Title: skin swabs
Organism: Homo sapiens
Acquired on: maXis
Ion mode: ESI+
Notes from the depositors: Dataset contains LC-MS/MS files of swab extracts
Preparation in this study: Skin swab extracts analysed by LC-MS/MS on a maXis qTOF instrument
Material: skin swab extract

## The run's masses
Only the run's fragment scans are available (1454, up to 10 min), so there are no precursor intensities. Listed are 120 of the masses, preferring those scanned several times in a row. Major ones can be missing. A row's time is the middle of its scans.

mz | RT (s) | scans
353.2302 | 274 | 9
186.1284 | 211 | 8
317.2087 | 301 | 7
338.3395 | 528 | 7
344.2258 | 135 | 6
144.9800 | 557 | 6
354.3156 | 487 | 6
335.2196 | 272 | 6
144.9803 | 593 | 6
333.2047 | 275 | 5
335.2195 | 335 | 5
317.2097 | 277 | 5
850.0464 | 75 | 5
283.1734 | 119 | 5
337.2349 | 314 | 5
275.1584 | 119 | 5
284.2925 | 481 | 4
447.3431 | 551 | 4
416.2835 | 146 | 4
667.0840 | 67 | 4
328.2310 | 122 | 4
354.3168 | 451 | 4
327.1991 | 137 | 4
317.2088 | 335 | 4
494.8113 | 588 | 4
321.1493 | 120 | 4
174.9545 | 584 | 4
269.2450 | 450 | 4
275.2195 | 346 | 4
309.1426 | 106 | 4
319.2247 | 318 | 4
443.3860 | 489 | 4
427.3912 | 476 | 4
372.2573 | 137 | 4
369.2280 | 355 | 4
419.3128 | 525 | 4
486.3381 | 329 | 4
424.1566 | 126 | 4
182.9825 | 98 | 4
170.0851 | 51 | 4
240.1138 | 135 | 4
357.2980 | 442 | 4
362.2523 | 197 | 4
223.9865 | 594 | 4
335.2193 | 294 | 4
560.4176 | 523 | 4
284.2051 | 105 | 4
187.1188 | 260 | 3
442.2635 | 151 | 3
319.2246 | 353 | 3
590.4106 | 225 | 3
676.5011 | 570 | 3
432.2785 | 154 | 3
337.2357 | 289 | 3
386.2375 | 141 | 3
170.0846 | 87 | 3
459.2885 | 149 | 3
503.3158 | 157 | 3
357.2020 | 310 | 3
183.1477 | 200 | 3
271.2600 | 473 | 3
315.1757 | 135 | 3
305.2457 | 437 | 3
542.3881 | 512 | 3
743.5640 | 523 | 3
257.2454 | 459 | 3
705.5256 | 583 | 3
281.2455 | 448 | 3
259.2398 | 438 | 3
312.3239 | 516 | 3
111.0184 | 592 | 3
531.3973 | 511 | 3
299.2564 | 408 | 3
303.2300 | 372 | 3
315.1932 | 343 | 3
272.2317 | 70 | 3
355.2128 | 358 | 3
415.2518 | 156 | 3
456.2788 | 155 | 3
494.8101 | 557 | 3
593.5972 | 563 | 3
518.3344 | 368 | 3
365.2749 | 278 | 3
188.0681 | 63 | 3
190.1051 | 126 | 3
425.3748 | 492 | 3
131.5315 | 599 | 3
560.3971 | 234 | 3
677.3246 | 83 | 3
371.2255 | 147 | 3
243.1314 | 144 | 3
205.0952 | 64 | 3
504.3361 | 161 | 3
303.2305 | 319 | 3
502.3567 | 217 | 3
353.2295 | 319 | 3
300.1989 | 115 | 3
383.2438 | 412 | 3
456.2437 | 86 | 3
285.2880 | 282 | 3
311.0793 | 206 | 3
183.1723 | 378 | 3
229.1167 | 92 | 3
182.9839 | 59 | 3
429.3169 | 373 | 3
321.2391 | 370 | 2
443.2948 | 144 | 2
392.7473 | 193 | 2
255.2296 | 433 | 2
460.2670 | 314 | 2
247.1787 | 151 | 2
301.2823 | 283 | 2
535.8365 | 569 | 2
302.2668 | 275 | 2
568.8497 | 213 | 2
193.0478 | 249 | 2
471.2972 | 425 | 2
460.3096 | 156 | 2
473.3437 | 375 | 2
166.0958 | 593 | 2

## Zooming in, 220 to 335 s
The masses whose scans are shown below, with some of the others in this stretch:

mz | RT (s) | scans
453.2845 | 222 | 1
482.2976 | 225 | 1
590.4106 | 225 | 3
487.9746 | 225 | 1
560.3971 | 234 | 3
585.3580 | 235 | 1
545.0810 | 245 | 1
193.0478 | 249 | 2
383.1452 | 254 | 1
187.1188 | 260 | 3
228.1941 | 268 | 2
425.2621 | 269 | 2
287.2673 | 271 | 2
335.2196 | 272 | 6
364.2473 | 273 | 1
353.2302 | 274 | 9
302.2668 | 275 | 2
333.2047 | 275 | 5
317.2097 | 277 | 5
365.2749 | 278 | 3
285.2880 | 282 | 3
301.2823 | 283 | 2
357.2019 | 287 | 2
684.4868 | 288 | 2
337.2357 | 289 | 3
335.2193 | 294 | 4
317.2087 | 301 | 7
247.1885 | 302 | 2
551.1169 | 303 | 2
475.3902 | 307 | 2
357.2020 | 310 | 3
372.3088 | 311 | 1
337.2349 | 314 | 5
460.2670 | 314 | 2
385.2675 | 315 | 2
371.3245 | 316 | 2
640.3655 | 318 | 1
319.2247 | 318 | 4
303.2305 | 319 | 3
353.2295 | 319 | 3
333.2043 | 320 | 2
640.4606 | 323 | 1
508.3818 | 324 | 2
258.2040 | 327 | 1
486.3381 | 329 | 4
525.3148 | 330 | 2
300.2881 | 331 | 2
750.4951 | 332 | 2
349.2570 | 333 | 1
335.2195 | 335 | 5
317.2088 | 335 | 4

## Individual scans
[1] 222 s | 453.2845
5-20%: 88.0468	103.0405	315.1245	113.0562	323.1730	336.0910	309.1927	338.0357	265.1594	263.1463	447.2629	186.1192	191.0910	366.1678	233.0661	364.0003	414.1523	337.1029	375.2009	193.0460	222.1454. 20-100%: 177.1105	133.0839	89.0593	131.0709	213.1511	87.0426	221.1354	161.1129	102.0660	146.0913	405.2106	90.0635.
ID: By mass alone: 89.0593 C4H9O2+, 87.0426 C4H7O2+. Possible markers: 89.0593 (polyethylene glycol unit).

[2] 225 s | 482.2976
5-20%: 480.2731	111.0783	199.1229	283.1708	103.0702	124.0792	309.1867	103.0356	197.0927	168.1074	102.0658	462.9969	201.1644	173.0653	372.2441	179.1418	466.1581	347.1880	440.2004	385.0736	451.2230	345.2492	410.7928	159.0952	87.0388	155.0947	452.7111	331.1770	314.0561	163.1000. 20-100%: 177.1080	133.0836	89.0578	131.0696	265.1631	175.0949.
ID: Tentative composition C22H44NO10+. The call may need more than this one scan. Some main peaks are unassigned, so the spectrum may be mixed.

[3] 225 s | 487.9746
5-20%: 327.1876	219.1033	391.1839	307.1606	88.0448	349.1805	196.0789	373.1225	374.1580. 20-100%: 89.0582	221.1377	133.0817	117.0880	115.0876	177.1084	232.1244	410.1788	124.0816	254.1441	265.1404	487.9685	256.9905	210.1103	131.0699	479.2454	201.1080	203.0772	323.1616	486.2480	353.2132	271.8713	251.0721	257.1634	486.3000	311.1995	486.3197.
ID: By mass alone: 115.0876 C5H11N2O+, 89.0582 C4H9O2+. Possible markers: 89.0582 (polyethylene glycol unit).

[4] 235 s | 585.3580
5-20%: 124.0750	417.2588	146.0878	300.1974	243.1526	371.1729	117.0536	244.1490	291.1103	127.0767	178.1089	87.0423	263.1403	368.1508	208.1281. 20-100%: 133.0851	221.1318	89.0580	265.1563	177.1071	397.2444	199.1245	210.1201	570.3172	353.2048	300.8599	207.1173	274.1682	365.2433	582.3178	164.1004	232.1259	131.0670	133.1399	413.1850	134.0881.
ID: By mass alone: 117.0536 C5H9O3+, 89.0580 C4H9O2+, 87.0423 C4H7O2+. Possible markers: 89.0580 (polyethylene glycol unit).

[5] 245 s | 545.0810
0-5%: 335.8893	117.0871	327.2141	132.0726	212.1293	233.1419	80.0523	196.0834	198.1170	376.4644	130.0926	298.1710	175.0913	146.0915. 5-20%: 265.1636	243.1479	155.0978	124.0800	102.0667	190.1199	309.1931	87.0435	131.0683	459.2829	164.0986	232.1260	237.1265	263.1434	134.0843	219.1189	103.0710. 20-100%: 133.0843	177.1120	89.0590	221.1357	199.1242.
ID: By mass alone: 89.0590 C4H9O2+, 87.0435 C4H7O2+. Possible markers: 89.0590 (polyethylene glycol unit).

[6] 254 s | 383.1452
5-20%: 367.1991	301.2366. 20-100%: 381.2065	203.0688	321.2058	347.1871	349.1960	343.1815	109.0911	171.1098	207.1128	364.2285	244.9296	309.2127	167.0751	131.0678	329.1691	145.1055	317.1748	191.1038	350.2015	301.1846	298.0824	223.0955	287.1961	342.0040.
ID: Tentative composition C20H24NaO6+. This ion alone may not settle the call. Some main peaks are unassigned, so the spectrum may be mixed.

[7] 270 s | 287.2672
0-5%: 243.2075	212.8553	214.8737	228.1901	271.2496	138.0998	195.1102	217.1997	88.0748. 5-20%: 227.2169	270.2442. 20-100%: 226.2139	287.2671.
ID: C16H35N2O2+; most likely C16H34N2O2 as [M+H]+. No structure assigned. Confidence 0.99.
Assigned peaks: m/z 226.2139 C14H28NO+ (C2H7NO lost); m/z 270.2442 C16H32NO2+ (NH3 lost); m/z 287.2671 C16H35N2O2+ precursor
Possible structures for C16H34N2O2 [M+H]+ (probability): N-[2-(2-hydroxyethylamino)ethyl]dodecanamide, CCCCCCCCCCCC(=O)NCCNCCO: 47%; N-(2-aminoethyl)-N-(2-hydroxyethyl)dodecanamide, CCCCCCCCCCCC(=O)N(CCN)CCO: 5%; not listed: 48%

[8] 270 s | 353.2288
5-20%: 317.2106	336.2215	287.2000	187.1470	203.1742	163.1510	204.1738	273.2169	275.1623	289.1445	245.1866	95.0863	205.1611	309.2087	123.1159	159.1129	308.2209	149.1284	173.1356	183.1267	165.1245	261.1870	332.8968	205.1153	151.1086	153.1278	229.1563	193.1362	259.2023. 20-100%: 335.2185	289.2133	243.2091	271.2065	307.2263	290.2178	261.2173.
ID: C20H33O5+; most likely C20H32O5 as [M+H]+. No structure assigned. Confidence 0.93.
Assigned peaks: m/z 95.0863 C7H11+; m/z 123.1159 C9H15+; m/z 153.1278 C10H17O+; m/z 187.1470 C14H19+; m/z 243.2091 C18H27+; m/z 259.2023 C18H27O+ (C2H6O4 lost); m/z 261.1870 C17H25O2+ (C3H8O3 lost); m/z 271.2065 C19H27O+; m/z 275.1623 C17H23O3+; m/z 287.2000 C19H27O2+; m/z 289.2133 C19H29O2+ (CH2O2 + H2O lost); m/z 307.2263 C19H31O3+ (CH2O2 lost); m/z 309.2087 C18H29O4+ (C2H4O lost); m/z 317.2106 C20H29O3+ (2 H2O lost); m/z 335.2185 C20H31O4+ (H2O lost)

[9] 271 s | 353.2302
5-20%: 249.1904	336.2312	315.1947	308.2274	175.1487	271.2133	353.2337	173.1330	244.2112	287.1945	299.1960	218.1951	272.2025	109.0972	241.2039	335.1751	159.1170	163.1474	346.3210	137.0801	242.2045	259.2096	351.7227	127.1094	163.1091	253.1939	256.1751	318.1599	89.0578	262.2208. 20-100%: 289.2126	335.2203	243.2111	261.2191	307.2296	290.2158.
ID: C20H33O5+; most likely C20H32O5 as [M+H]+. No structure assigned. Confidence 0.92.
Assigned peaks: m/z 137.0801 C5H13O4+; m/z 159.1170 C12H15+; m/z 163.1474 C12H19+; m/z 173.1330 C13H17+; m/z 175.1487 C13H19+; m/z 243.2111 C18H27+; m/z 253.1939 C19H25+; m/z 261.2191 C18H29O+ (C2H4O4 lost); m/z 289.2126 C19H29O2+ (CH2O2 + H2O lost); m/z 307.2296 C19H31O3+ (CH2O2 lost); m/z 335.2203 C20H31O4+ (H2O lost); m/z 353.2337 C20H33O5+ precursor

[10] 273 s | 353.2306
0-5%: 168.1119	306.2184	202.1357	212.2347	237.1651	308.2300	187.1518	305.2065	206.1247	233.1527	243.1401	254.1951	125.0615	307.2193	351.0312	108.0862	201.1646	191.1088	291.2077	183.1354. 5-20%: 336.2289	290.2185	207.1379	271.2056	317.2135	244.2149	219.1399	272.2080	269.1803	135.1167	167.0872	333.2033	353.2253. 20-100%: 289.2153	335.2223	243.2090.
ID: Composition C20H33O5+; not identified further. Confidence 0.91.
Assigned peaks: m/z 135.1167 C10H15+; m/z 167.0872 C13H11+; m/z 207.1379 C13H19O2+; m/z 219.1399 C14H19O2+; m/z 233.1527 C15H21O2+; m/z 237.1651 C18H21+; m/z 243.2090 C18H27+; m/z 271.2056 C19H27O+; m/z 289.2153 C19H29O2+ (CH2O2 + H2O lost); m/z 317.2135 C20H29O3+ (2 H2O lost); m/z 335.2223 C20H31O4+ (H2O lost)

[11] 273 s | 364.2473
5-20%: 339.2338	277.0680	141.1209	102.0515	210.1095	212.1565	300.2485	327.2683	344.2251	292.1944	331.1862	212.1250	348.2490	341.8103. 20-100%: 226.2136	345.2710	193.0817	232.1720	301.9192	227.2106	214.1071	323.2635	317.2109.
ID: Tentative composition C19H35NNaO4+. This ion alone may not settle the call.

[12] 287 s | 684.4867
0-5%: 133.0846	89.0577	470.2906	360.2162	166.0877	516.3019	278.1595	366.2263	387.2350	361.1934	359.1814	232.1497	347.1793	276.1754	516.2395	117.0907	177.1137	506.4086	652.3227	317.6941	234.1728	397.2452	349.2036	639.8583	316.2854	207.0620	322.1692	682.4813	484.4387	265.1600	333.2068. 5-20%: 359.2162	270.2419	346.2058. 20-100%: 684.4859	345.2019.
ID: By mass alone: 89.0577 C4H9O2+.

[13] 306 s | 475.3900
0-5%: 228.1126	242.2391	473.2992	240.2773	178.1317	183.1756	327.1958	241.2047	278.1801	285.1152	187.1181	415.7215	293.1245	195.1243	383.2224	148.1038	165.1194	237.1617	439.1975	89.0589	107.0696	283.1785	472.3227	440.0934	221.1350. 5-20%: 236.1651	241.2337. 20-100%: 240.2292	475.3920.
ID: Ranked ion formulas (unconfirmed): C29H51N2O3+, score 0.25.

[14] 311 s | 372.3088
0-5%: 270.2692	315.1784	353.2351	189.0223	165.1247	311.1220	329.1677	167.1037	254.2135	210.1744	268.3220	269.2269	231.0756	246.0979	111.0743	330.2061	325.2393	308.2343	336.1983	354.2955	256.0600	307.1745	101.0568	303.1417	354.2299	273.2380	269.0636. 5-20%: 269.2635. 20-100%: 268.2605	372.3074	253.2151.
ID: C21H42NO4+; most likely C21H42NO4 as [M]+. No structure assigned. This scan alone may not settle the call. Confidence 0.71.
Assigned peaks: m/z 253.2151 C16H29O2+; m/z 268.2605 C17H34NO+; m/z 372.3074 C21H42NO4+ precursor
Possible structures for C21H42NO4 [M]+ (probability): CCCCCCCCCCCC(CC(=O)OCC[N+](C)(C)C)OC(C)=O (in silico): 10%; not listed: 90%

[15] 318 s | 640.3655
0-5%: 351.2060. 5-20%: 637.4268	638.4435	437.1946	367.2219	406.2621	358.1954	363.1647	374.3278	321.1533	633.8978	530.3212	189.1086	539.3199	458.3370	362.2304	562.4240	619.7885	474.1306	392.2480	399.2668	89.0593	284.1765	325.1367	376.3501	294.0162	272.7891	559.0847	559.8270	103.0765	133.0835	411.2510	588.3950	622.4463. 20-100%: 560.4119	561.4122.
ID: Mass differences fit SO3 to 560.4119. By mass alone: 89.0593 C4H9O2+.

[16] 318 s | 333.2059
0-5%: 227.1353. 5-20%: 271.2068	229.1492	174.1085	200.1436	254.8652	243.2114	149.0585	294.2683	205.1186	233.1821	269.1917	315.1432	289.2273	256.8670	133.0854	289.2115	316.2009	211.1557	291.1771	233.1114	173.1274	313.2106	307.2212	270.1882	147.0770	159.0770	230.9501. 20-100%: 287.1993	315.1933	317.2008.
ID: C20H29O4+; most likely C20H28O4 as [M+H]+. No structure assigned. Confidence 0.95.
Assigned peaks: m/z 149.0585 C9H9O2+; m/z 243.2114 C18H27+ (C2H2O4 lost); m/z 269.1917 C19H25O+ (CH2O2 + H2O lost); m/z 271.2068 C19H27O+ (CH2O3 lost); m/z 287.1993 C19H27O2+ (CH2O2 lost); m/z 315.1933 C20H27O3+ (H2O lost)
Possible structures for C20H28O4 [M+H]+ (probability): Marrubiin, CC1CC2OC(=O)C3(C)CCCC(C)(C23)C1(O)CCc1ccoc1: 17%; not listed: 83%

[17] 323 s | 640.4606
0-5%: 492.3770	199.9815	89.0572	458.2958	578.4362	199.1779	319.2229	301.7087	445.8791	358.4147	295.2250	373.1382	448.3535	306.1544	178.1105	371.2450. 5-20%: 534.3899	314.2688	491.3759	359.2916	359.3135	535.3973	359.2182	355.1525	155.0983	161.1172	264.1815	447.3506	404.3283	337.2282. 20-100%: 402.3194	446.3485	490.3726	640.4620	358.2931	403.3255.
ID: Ranked ion formulas (unconfirmed): C39H62NO6+, score 0.12.

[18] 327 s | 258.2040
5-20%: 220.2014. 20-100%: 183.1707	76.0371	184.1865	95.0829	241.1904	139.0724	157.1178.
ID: Tentative composition C14H28NO3+. This scan alone may not settle the call. Some main peaks are unassigned, so the spectrum may be mixed.

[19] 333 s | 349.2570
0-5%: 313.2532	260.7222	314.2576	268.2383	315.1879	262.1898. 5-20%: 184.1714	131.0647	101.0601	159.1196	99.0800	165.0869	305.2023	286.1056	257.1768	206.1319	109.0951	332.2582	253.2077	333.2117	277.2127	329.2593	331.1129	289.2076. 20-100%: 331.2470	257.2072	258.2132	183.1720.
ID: [M+H]+ of C18H36O6; a weak lead is [3-(2,3-dihydroxypropoxy)-2-hydroxypropyl] dodecanoate, CCCCCCCCCCCC(=O)OCC(O)COCC(O)CO or something close to it. Confidence 0.64.
Assigned peaks: m/z 99.0800 C6H11O+; m/z 101.0601 C5H9O2+; m/z 183.1720 C12H23O+; m/z 277.2127 C18H29O2+; m/z 331.2470 C18H35O5+ (H2O lost)

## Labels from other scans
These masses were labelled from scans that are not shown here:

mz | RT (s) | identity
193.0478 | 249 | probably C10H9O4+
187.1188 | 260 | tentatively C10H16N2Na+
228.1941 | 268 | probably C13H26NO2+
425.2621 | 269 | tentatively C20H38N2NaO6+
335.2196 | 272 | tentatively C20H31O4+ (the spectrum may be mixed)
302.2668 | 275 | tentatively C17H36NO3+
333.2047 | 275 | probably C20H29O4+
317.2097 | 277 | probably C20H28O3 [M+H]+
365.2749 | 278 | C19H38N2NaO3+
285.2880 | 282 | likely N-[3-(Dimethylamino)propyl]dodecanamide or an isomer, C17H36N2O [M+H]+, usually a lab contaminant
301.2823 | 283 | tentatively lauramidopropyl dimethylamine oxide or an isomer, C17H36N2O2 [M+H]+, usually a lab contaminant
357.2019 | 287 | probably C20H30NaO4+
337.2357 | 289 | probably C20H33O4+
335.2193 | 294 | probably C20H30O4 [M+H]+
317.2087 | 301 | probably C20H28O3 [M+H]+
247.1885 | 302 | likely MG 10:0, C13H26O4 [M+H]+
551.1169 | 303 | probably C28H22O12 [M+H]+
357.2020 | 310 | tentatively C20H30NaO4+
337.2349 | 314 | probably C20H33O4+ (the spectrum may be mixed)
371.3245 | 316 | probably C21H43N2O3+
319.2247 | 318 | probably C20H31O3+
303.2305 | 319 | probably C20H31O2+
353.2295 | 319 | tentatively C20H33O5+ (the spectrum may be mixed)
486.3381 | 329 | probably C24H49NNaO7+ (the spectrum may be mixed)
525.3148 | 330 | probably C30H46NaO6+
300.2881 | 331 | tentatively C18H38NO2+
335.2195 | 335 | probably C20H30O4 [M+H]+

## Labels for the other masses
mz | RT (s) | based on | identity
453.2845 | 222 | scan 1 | unassigned
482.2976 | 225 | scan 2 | tentatively C22H44NO10+ (the spectrum may be mixed)
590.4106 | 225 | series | probably a PEG-type polymer or detergent, in a series 44.026 Da apart in neutral mass
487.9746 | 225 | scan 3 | unassigned
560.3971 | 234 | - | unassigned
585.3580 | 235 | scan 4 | unassigned
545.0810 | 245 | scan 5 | unassigned
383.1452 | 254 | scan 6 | tentatively C20H24NaO6+ (the spectrum may be mixed)
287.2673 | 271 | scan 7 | probably C16H34N2O2 [M+H]+
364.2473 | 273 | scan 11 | tentatively C19H35NNaO4+
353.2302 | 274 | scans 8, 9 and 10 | probably C20H32O5 [M+H]+
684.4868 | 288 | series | probably a PEG-type polymer or detergent, in a series 44.026 Da apart in neutral mass
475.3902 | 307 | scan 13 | unassigned
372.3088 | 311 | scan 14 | probably C21H42NO4 [M]+
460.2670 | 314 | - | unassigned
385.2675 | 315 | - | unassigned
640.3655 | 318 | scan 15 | unassigned
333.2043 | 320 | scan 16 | probably C20H28O4 [M+H]+
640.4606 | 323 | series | probably a PEG-type polymer or detergent, in a series 44.026 Da apart in neutral mass
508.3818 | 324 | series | probably a PEG-type polymer or detergent, in a series 44.026 Da apart in neutral mass
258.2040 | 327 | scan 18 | tentatively C14H28NO3+ (the spectrum may be mixed)
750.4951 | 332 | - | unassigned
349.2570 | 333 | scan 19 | tentatively [3-(2,3-dihydroxypropoxy)-2-hydroxypropyl] dodecanoate or an isomer, C18H36O6 [M+H]+
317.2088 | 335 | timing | probably [M+H-H2O]+ of the molecule that gives 335.2195 (C20H30O4)

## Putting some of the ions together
- At 335 s, 2 masses probably come from one molecule, C20H30O4: 335.2195 [M+H]+ and 317.2088 [M+H-H2O]+.